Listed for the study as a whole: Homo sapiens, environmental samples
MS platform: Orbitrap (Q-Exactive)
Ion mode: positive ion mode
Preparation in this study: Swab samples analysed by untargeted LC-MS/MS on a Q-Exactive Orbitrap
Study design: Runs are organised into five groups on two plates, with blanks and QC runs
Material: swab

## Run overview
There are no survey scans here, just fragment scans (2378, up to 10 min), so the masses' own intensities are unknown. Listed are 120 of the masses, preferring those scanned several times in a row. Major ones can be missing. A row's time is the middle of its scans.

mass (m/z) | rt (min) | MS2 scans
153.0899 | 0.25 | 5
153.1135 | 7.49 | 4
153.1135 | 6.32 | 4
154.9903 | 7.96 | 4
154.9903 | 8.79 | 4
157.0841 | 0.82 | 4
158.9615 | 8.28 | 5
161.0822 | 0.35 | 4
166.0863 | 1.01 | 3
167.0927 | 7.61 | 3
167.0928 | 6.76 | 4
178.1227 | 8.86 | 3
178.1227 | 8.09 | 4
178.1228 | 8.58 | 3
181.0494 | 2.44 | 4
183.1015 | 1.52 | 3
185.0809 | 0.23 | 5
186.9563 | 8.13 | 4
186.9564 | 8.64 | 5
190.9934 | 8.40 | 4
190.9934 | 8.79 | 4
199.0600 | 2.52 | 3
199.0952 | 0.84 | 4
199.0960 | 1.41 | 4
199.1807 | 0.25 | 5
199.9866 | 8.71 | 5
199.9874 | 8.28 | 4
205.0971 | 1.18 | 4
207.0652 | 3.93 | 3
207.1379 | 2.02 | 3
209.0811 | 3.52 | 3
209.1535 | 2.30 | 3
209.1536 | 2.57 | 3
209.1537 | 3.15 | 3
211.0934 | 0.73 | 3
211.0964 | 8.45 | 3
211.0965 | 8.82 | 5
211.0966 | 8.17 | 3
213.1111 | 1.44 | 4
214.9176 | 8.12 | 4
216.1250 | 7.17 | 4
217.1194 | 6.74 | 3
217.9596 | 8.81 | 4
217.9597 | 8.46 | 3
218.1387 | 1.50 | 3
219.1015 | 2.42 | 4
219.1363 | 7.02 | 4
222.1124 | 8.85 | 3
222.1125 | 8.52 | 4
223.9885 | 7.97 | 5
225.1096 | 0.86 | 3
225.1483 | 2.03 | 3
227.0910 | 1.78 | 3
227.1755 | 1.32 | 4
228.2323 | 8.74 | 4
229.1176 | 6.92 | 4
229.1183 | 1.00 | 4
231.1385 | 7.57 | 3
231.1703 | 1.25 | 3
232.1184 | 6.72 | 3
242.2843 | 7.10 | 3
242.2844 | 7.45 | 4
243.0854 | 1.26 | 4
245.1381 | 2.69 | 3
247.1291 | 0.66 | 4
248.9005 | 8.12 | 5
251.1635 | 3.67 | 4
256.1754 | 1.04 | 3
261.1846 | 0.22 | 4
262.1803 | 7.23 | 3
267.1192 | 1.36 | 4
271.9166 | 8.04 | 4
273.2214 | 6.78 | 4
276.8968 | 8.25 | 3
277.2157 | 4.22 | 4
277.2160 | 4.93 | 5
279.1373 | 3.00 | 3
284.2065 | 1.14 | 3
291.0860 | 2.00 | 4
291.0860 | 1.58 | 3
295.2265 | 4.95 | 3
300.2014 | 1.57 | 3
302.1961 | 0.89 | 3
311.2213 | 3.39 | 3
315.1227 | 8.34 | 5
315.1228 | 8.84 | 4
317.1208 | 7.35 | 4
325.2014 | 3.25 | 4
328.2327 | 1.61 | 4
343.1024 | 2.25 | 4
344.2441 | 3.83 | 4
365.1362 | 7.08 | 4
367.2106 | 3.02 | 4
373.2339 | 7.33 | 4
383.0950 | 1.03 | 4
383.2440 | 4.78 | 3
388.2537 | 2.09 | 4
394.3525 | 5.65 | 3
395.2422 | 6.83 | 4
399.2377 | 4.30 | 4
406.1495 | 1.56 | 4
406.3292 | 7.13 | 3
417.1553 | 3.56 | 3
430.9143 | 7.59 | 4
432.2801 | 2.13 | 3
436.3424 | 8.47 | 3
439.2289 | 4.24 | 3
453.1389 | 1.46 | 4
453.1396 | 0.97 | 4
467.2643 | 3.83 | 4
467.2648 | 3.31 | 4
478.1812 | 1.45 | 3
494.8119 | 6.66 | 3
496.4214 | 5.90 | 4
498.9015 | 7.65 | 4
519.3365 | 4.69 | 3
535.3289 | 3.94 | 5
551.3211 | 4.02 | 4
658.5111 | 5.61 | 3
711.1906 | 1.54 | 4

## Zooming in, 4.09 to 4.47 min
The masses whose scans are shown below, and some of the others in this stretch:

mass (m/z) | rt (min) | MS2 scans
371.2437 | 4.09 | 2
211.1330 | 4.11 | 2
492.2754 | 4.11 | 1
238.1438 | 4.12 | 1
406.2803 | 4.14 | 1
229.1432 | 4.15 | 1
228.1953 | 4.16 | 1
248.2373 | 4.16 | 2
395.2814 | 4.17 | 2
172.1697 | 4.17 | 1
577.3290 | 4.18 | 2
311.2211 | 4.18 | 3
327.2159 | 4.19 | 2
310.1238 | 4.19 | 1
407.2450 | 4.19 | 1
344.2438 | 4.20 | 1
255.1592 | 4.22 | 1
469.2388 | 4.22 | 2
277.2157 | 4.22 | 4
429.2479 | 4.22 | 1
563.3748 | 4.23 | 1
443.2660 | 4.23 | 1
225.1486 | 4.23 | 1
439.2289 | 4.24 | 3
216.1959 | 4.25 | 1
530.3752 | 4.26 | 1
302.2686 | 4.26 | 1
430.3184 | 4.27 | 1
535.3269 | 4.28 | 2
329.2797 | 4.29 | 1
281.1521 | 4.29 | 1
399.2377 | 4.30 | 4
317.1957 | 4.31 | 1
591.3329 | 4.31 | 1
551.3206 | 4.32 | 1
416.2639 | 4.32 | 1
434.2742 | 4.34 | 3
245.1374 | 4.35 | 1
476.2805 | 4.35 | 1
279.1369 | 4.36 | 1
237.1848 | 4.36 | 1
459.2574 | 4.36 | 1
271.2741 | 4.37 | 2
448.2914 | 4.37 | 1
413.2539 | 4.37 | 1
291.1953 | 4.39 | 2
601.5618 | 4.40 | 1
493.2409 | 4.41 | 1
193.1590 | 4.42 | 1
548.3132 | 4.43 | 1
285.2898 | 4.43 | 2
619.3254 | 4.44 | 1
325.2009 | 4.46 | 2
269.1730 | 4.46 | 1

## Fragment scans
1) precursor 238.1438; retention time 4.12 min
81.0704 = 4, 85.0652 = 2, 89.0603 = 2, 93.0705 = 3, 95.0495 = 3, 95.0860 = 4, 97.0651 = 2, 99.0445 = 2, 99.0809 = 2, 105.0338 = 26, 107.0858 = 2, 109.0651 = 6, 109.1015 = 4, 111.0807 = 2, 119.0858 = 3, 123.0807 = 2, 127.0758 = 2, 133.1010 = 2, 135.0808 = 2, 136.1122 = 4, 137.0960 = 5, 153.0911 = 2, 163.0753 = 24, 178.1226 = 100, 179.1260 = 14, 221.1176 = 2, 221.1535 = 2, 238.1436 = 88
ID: Ion formula C13H20NO3+; adduct and structure open.
Fragment ions: 238.1436 = precursor; 178.1226 = C11H16NO+; 163.0753 = C10H11O2+; 137.0960 = C9H13O+; 109.1015 = C8H13+; 109.0651 = C7H9O+; 105.0338 = C7H5O+; 95.0860 = C7H11+

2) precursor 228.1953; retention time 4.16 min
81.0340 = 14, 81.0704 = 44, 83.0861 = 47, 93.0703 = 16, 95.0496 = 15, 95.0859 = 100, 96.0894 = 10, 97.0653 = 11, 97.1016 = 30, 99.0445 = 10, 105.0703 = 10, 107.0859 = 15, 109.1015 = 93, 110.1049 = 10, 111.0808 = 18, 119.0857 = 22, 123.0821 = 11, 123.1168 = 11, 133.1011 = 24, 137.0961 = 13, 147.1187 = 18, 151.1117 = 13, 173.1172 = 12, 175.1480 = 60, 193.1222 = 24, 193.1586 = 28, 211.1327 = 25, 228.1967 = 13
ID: Ion formula C13H26NO2+; adduct and structure open.
Fragment ions: 228.1967 = precursor; 193.1586 = C13H21O+; 175.1480 = C13H19+; 151.1117 = C10H15O+; 133.1011 = C10H13+; 123.1168 = C9H15+; 119.0857 = C9H11+; 111.0808 = C7H11O+; 109.1015 = C8H13+; 107.0859 = C8H11+; 105.0703 = C8H9+; 99.0445 = C5H7O2+; 97.1016 = C7H13+; 97.0653 = C6H9O+; 95.0859 = C7H11+; 95.0496 = C6H7O+; 93.0703 = C7H9+; 83.0861 = C6H11+; 81.0704 = C6H9+; 81.0340 = C5H5O+

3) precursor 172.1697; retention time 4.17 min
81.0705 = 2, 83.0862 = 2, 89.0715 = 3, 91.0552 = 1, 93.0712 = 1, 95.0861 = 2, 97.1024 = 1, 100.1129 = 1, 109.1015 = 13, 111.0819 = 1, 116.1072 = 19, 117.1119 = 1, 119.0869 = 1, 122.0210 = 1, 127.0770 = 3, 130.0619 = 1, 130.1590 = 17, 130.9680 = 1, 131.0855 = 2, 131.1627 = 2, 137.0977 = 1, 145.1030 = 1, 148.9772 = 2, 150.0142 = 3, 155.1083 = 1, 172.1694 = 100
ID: C10H22NO+; most likely C10H21NO as [M+H]+. No structure assigned.
Fragment ions: 172.1694 = precursor; 130.1590 = C8H20N+; 116.1072 = C6H14NO+; 109.1015 = C8H13+; 100.1129 = C6H14N+; 95.0861 = C7H11+; 83.0862 = C6H11+; 81.0705 = C6H9+

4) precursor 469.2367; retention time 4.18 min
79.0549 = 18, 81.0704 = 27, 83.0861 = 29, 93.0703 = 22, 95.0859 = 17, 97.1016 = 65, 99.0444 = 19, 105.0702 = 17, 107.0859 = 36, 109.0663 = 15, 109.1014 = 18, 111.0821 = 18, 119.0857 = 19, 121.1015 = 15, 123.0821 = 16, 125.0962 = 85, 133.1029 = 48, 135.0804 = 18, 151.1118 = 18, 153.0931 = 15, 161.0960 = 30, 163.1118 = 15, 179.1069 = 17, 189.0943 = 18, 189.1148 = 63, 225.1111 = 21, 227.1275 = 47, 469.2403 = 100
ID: Fragments with one fitting formula: 151.1118 C10H15O+, 121.1015 C9H13+, 119.0857 C9H11+, 109.1014 C8H13+, 107.0859 C8H11+, 105.0702 C8H9+, 99.0444 C5H7O2+, 97.1016 C7H13+, 95.0859 C7H11+, 93.0703 C7H9+, 83.0861 C6H11+, 81.0704 C6H9+, 79.0549 C6H7+. Candidate ion formulas, none certain: C23H37N2O6S+ 0.19.

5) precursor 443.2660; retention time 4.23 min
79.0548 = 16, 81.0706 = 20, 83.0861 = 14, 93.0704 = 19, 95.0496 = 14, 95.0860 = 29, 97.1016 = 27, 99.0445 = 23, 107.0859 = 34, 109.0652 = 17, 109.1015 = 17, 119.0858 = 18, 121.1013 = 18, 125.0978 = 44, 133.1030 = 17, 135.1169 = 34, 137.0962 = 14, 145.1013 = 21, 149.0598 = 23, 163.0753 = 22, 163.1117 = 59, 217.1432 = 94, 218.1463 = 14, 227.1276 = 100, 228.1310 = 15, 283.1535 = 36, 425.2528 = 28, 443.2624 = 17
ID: C23H39O8+; most likely C23H38O8 as [M+H]+. No structure assigned.
Fragment ions: 443.2624 = precursor; 425.2528 = C23H37O7+; 283.1535 = C15H23O5+; 227.1276 = C12H19O4+; 217.1432 = C11H21O4+; 163.1117 = C11H15O+; 163.0753 = C10H11O2+; 149.0598 = C9H9O2+; 145.1013 = C11H13+; 137.0962 = C9H13O+; 135.1169 = C10H15+; 121.1013 = C9H13+; 119.0858 = C9H11+; 109.1015 = C8H13+; 109.0652 = C7H9O+; 107.0859 = C8H11+; 99.0445 = C5H7O2+; 97.1016 = C7H13+; 95.0860 = C7H11+; 95.0496 = C6H7O+; 93.0704 = C7H9+; 83.0861 = C6H11+; 81.0706 = C6H9+; 79.0548 = C6H7+

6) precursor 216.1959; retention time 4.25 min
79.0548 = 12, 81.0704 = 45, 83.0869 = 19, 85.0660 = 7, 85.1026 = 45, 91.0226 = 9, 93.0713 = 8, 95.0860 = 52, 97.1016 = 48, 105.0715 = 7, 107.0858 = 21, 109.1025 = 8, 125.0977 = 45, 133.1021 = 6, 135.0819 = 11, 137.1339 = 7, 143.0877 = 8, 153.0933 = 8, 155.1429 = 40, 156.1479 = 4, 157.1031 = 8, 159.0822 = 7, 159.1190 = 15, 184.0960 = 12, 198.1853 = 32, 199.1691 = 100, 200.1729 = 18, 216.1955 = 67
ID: C12H26NO2+; most likely C12H25NO2 as [M+H]+. No structure assigned.
Candidates for C12H25NO2 [M+H]+, with the chance of each: NAE 10:0, CCCCCCCCCC(=O)NCCO 46%; 2-aminoethyl decanoate, CCCCCCCCCC(=O)OCCN 6%; other 48%
Fragment ions: 216.1955 = precursor; 199.1691 = C12H23O2+; 198.1853 = C12H24NO+; 155.1429 = C10H19O+; 107.0858 = C8H11+; 97.1016 = C7H13+; 95.0860 = C7H11+; 81.0704 = C6H9+; 79.0548 = C6H7+

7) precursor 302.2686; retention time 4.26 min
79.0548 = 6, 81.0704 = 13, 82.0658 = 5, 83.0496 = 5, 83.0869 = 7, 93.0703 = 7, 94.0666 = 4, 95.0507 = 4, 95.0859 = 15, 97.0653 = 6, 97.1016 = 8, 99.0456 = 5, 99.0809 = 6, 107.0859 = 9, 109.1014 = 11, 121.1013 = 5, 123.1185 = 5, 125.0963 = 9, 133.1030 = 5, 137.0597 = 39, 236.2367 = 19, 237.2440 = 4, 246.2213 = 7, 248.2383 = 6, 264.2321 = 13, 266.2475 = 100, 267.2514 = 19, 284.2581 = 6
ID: C17H36NO3+; most likely C17H35NO3 as [M+H]+. No structure assigned.
Fragment ions: 284.2581 = C17H34NO2+; 266.2475 = C17H32NO+; 248.2383 = C17H30N+; 236.2367 = C16H30N+; 121.1013 = C9H13+; 109.1014 = C8H13+; 107.0859 = C8H11+; 99.0809 = C6H11O+; 97.1016 = C7H13+; 97.0653 = C6H9O+; 95.0859 = C7H11+; 93.0703 = C7H9+; 83.0496 = C5H7O+; 82.0658 = C5H8N+; 81.0704 = C6H9+; 79.0548 = C6H7+

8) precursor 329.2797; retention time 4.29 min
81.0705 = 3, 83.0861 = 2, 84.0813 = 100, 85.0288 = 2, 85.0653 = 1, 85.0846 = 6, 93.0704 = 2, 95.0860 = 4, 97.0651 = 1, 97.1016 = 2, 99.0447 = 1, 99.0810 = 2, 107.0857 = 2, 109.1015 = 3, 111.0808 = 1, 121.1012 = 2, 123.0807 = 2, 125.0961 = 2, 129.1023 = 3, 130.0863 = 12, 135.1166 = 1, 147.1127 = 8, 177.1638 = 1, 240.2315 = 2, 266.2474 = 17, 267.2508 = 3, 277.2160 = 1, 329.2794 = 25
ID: Level 3: C18H36N2O3 | [M+H]+ | Lauroyl Lysine or isomer | CCCCCCCCCCCC(=O)NCCCCC(N)C(=O)O Ambiguous: Lys-C12:0 fits too.
Fragment ions: 329.2794 = precursor; 266.2474 = C17H32NO+; 147.1127 = C6H15N2O2+; 130.0863 = C6H12NO2+; 129.1023 = C6H13N2O+; 84.0813 = C5H10N+

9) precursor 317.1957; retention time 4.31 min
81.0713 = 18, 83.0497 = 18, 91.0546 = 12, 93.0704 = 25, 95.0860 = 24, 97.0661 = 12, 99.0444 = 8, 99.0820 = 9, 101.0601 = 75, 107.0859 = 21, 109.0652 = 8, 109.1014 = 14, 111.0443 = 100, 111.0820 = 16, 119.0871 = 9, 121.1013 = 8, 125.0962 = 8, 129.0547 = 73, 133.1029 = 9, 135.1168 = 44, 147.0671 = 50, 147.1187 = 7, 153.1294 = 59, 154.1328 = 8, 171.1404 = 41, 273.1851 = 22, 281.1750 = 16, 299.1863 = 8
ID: C16H29O6+; most likely C16H28O6 as [M+H]+. No structure assigned.
Fragment ions: 299.1863 = C16H27O5+; 281.1750 = C16H25O4+; 135.1168 = C10H15+; 129.0547 = C6H9O3+; 121.1013 = C9H13+; 111.0443 = C6H7O2+; 109.1014 = C8H13+; 109.0652 = C7H9O+; 107.0859 = C8H11+; 101.0601 = C5H9O2+; 99.0444 = C5H7O2+; 95.0860 = C7H11+; 93.0704 = C7H9+; 91.0546 = C7H7+; 83.0497 = C5H7O+

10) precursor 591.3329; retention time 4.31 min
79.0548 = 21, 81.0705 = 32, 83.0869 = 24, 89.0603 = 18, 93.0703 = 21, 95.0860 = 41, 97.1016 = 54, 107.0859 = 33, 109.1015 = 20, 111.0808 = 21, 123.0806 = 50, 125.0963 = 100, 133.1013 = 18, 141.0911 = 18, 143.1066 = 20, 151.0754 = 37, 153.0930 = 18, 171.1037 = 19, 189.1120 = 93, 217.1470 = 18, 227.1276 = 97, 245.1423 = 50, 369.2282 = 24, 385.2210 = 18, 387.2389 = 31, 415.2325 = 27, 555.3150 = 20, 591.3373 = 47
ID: Fragments with one fitting formula: 133.1013 C10H13+, 111.0808 C7H11O+, 109.1015 C8H13+, 107.0859 C8H11+, 97.1016 C7H13+, 95.0860 C7H11+, 93.0703 C7H9+, 89.0603 C4H9O2+, 81.0705 C6H9+, 79.0548 C6H7+. Commonly read as 89.0603 (polyethylene glycol unit), though other structures fit.

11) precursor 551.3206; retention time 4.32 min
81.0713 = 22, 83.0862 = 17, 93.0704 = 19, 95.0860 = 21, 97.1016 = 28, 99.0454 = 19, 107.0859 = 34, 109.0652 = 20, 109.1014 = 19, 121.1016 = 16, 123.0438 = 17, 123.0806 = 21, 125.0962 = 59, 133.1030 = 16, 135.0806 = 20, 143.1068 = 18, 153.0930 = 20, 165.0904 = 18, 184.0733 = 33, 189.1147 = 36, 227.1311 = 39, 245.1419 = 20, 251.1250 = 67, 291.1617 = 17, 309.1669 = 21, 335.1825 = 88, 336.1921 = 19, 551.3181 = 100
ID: Fragments with one fitting formula: 143.1068 C8H15O2+, 135.0806 C9H11O+, 121.1016 C9H13+, 109.1014 C8H13+, 109.0652 C7H9O+, 107.0859 C8H11+, 97.1016 C7H13+, 95.0860 C7H11+, 93.0704 C7H9+, 83.0862 C6H11+.

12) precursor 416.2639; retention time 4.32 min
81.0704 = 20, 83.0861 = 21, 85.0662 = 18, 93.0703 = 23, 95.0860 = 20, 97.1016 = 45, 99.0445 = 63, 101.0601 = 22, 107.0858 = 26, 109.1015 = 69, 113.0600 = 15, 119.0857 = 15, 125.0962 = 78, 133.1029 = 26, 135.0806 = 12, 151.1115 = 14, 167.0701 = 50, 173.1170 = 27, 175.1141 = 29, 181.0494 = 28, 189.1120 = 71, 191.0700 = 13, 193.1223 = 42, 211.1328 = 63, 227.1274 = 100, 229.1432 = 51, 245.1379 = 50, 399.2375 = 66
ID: C21H38NO7+; most likely C21H34O7 as [M+NH4]+. No structure assigned.
Fragment ions: 399.2375 = C21H35O7+; 245.1379 = C12H21O5+; 229.1432 = C12H21O4+; 227.1274 = C12H19O4+; 211.1328 = C12H19O3+; 193.1223 = C12H17O2+; 191.0700 = C11H11O3+; 189.1120 = C9H17O4+; 181.0494 = C9H9O4+; 173.1170 = C9H17O3+; 167.0701 = C9H11O3+; 151.1115 = C10H15O+; 135.0806 = C9H11O+; 119.0857 = C9H11+; 113.0600 = C6H9O2+; 109.1015 = C8H13+; 107.0858 = C8H11+; 101.0601 = C5H9O2+; 99.0445 = C5H7O2+; 97.1016 = C7H13+; 95.0860 = C7H11+; 93.0703 = C7H9+; 83.0861 = C6H11+; 81.0704 = C6H9+

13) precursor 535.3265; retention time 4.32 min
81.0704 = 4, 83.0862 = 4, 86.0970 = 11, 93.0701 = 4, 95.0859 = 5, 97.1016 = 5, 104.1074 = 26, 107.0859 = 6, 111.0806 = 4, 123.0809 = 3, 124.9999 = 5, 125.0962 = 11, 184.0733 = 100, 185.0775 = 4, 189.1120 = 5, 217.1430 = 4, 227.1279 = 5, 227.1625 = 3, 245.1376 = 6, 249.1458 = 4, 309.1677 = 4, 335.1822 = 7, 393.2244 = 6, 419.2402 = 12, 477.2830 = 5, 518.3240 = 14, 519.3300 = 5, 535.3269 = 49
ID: Fragments with one fitting formula: 107.0859 C8H11+, 104.1074 C5H14NO+, 86.0970 C5H12N+. Commonly read as 104.1074 (choline), though other structures fit.

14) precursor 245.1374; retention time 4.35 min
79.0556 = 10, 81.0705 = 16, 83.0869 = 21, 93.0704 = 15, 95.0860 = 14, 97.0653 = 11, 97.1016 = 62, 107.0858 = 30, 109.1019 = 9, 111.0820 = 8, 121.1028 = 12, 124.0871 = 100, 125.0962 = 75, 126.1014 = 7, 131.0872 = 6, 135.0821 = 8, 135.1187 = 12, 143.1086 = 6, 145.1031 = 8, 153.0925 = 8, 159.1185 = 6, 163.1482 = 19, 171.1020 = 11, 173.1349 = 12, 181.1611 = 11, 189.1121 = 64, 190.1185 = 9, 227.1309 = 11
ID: Fragments with one fitting formula: 171.1020 C9H15O3+, 109.1019 C8H13+, 107.0858 C8H11+, 97.1016 C7H13+, 97.0653 C6H9O+, 95.0860 C7H11+, 93.0704 C7H9+, 81.0705 C6H9+.

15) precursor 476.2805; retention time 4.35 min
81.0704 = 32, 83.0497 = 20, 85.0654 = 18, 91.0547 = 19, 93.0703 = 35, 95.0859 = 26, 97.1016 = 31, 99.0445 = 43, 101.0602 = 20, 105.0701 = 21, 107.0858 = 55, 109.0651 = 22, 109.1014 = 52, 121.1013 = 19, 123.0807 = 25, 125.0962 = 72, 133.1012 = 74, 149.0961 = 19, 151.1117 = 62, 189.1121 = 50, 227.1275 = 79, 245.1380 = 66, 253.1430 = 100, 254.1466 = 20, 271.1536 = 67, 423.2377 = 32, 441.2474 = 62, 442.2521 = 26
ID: Fragments with one fitting formula: 133.1012 C10H13+, 121.1013 C9H13+, 109.1014 C8H13+, 109.0651 C7H9O+, 107.0858 C8H11+, 105.0701 C8H9+, 101.0602 C5H9O2+, 99.0445 C5H7O2+, 97.1016 C7H13+, 95.0859 C7H11+, 93.0703 C7H9+, 91.0547 C7H7+, 85.0654 C5H9O+, 83.0497 C5H7O+, 81.0704 C6H9+. Commonly read as 91.0547 (benzyl or tropylium), though other structures fit.

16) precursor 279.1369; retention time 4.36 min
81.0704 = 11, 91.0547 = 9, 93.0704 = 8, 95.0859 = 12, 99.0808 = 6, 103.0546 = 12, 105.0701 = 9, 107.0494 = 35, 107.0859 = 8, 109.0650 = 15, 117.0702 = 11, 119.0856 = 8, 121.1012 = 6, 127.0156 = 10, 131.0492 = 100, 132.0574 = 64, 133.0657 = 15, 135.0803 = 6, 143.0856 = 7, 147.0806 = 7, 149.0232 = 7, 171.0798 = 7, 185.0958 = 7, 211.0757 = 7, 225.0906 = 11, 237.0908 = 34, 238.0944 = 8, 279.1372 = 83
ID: Ion formula probably C19H19O2+.
Fragment ions: 279.1372 = precursor; 237.0908 = C16H13O2+; 225.0906 = C15H13O2+; 211.0757 = C14H11O2+; 185.0958 = C13H13O+; 171.0798 = C12H11O+; 147.0806 = C10H11O+; 143.0856 = C11H11+; 135.0803 = C9H11O+; 133.0657 = C9H9O+; 132.0574 = C9H8O+•; 131.0492 = C9H7O+; 121.1012 = C9H13+; 119.0856 = C9H11+; 117.0702 = C9H9+; 109.0650 = C7H9O+; 107.0859 = C8H11+; 107.0494 = C7H7O+; 105.0701 = C8H9+; 103.0546 = C8H7+; 99.0808 = C6H11O+; 95.0859 = C7H11+; 93.0704 = C7H9+; 91.0547 = C7H7+; 81.0704 = C6H9+

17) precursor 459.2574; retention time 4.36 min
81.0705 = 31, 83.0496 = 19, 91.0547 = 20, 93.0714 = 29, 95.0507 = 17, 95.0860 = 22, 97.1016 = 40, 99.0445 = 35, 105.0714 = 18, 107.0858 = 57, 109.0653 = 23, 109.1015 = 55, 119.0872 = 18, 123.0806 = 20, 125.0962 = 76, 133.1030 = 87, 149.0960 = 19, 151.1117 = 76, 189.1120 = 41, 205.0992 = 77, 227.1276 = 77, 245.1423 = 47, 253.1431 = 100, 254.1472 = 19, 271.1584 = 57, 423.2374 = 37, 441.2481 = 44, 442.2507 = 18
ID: Ion formula C23H39O9+; adduct and structure open.
Fragment ions: 441.2481 = C23H37O8+; 423.2374 = C23H35O7+; 253.1431 = C14H21O4+; 227.1276 = C12H19O4+; 189.1120 = C9H17O4+; 151.1117 = C10H15O+; 149.0960 = C10H13O+; 109.1015 = C8H13+; 109.0653 = C7H9O+; 107.0858 = C8H11+; 99.0445 = C5H7O2+; 97.1016 = C7H13+; 95.0860 = C7H11+; 91.0547 = C7H7+; 83.0496 = C5H7O+; 81.0705 = C6H9+

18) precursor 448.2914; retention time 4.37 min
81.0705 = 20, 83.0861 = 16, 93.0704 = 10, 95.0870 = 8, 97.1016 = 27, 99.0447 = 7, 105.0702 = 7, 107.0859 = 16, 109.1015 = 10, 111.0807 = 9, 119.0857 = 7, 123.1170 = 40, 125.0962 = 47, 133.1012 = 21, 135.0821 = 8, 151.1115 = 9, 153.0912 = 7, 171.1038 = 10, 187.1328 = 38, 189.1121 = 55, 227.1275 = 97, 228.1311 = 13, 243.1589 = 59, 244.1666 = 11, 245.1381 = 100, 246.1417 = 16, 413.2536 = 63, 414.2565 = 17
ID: Ion formula probably C22H42NO8+.
Fragment ions: 413.2536 = C22H37O7+; 245.1381 = C12H21O5+; 243.1589 = C13H23O4+; 227.1275 = C12H19O4+; 189.1121 = C9H17O4+; 187.1328 = C10H19O3+; 153.0912 = C9H13O2+; 151.1115 = C10H15O+; 133.1012 = C10H13+; 123.1170 = C9H15+; 119.0857 = C9H11+; 111.0807 = C7H11O+; 109.1015 = C8H13+; 107.0859 = C8H11+; 105.0702 = C8H9+; 99.0447 = C5H7O2+; 97.1016 = C7H13+; 93.0704 = C7H9+; 83.0861 = C6H11+; 81.0705 = C6H9+

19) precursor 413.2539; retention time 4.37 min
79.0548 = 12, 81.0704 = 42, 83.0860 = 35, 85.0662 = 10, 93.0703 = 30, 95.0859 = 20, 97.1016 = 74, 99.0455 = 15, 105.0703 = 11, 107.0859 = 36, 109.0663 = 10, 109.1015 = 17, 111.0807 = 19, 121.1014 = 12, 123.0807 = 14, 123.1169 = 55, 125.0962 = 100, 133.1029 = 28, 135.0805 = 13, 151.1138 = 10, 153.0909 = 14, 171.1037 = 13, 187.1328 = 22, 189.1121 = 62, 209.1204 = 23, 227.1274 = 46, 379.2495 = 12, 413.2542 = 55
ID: Ion formula probably C22H37O7+.
Fragment ions: 413.2542 = precursor; 227.1274 = C12H19O4+; 189.1121 = C9H17O4+; 187.1328 = C10H19O3+; 153.0909 = C9H13O2+; 135.0805 = C9H11O+; 123.1169 = C9H15+; 121.1014 = C9H13+; 111.0807 = C7H11O+; 109.1015 = C8H13+; 107.0859 = C8H11+; 105.0703 = C8H9+; 97.1016 = C7H13+; 95.0859 = C7H11+; 93.0703 = C7H9+; 83.0860 = C6H11+; 81.0704 = C6H9+; 79.0548 = C6H7+

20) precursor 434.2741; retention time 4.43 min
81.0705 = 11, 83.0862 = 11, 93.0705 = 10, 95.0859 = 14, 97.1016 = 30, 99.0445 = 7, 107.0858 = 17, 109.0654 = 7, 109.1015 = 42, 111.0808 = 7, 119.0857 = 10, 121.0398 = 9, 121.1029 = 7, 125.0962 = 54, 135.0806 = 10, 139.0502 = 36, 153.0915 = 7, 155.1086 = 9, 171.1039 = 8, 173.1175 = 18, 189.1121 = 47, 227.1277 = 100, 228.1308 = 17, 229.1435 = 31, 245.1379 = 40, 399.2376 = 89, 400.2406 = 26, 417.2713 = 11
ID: C21H40NO8+; most likely C21H36O8 as [M+NH4]+. No structure assigned.
Fragment ions: 399.2376 = C21H35O7+; 245.1379 = C12H21O5+; 229.1435 = C12H21O4+; 227.1277 = C12H19O4+; 189.1121 = C9H17O4+; 173.1175 = C9H17O3+; 153.0915 = C9H13O2+; 135.0806 = C9H11O+; 119.0857 = C9H11+; 111.0808 = C7H11O+; 109.1015 = C8H13+; 109.0654 = C7H9O+; 107.0858 = C8H11+; 99.0445 = C5H7O2+; 97.1016 = C7H13+; 95.0859 = C7H11+; 93.0705 = C7H9+; 83.0862 = C6H11+; 81.0705 = C6H9+

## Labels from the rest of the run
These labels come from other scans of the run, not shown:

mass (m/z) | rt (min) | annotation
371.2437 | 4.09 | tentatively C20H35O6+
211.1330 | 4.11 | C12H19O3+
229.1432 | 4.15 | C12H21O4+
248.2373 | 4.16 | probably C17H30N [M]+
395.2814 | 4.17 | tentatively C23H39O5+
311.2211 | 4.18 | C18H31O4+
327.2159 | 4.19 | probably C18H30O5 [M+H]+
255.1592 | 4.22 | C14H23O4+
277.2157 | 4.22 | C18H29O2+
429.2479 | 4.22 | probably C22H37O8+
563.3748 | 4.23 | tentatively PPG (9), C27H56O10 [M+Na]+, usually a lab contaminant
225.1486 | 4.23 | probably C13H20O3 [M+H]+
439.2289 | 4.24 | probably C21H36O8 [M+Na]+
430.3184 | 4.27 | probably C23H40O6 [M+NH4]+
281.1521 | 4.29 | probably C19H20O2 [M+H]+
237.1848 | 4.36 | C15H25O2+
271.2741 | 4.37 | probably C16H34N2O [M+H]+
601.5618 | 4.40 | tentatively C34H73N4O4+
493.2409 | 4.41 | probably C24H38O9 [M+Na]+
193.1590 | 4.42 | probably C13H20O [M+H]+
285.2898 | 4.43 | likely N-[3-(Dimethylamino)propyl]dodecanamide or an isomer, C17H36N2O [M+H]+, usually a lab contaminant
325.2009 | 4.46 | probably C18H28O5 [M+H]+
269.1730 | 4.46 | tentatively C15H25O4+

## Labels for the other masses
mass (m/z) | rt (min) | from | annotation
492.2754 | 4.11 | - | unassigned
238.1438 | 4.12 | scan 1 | C13H20NO3+
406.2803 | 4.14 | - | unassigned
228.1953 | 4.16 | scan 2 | C13H26NO2+
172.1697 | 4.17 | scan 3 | probably C10H21NO [M+H]+
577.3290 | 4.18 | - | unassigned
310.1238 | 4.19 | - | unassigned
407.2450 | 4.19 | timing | probably [M+H-2H2O]+ of the molecule that gives 443.2660 (C23H38O8)
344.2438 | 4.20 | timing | probably [M+NH4]+ of the molecule that gives 327.2159 (C18H30O5)
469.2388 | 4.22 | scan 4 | unassigned
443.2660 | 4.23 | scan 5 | probably C23H38O8 [M+H]+
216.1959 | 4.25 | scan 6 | probably C12H25NO2 [M+H]+
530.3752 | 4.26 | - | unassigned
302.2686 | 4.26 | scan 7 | probably C17H35NO3 [M+H]+
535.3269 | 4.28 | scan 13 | unassigned
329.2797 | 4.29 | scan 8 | tentatively Lauroyl Lysine or an isomer, C18H36N2O3 [M+H]+
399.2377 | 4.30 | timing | probably [M+H-H2O]+ of the molecule that gives 434.2742 (C21H36O8)
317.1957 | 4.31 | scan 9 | probably C16H28O6 [M+H]+
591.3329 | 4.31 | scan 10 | unassigned
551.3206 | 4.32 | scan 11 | unassigned
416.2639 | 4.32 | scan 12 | probably C21H34O7 [M+NH4]+
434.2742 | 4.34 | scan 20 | probably C21H36O8 [M+NH4]+
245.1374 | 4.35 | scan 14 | unassigned
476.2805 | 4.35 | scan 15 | unassigned
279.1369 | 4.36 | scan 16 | tentatively C19H19O2+
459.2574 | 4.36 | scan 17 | C23H39O9+
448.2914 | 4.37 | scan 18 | tentatively C22H42NO8+
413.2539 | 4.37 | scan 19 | tentatively C22H37O7+
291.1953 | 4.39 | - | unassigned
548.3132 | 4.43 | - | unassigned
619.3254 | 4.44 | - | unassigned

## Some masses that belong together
- At 4.19 min, 2 masses probably come from one molecule, C18H30O5: 327.2159 [M+H]+ and 344.2438 [M+NH4]+.
- At 4.23 min, 2 masses probably come from one molecule, C23H38O8: 443.2660 [M+H]+ and 407.2450 [M+H-2H2O]+.
- At 4.34 min, 2 masses probably come from one molecule, C21H36O8: 434.2742 [M+NH4]+ and 399.2377 [M+H-H2O]+.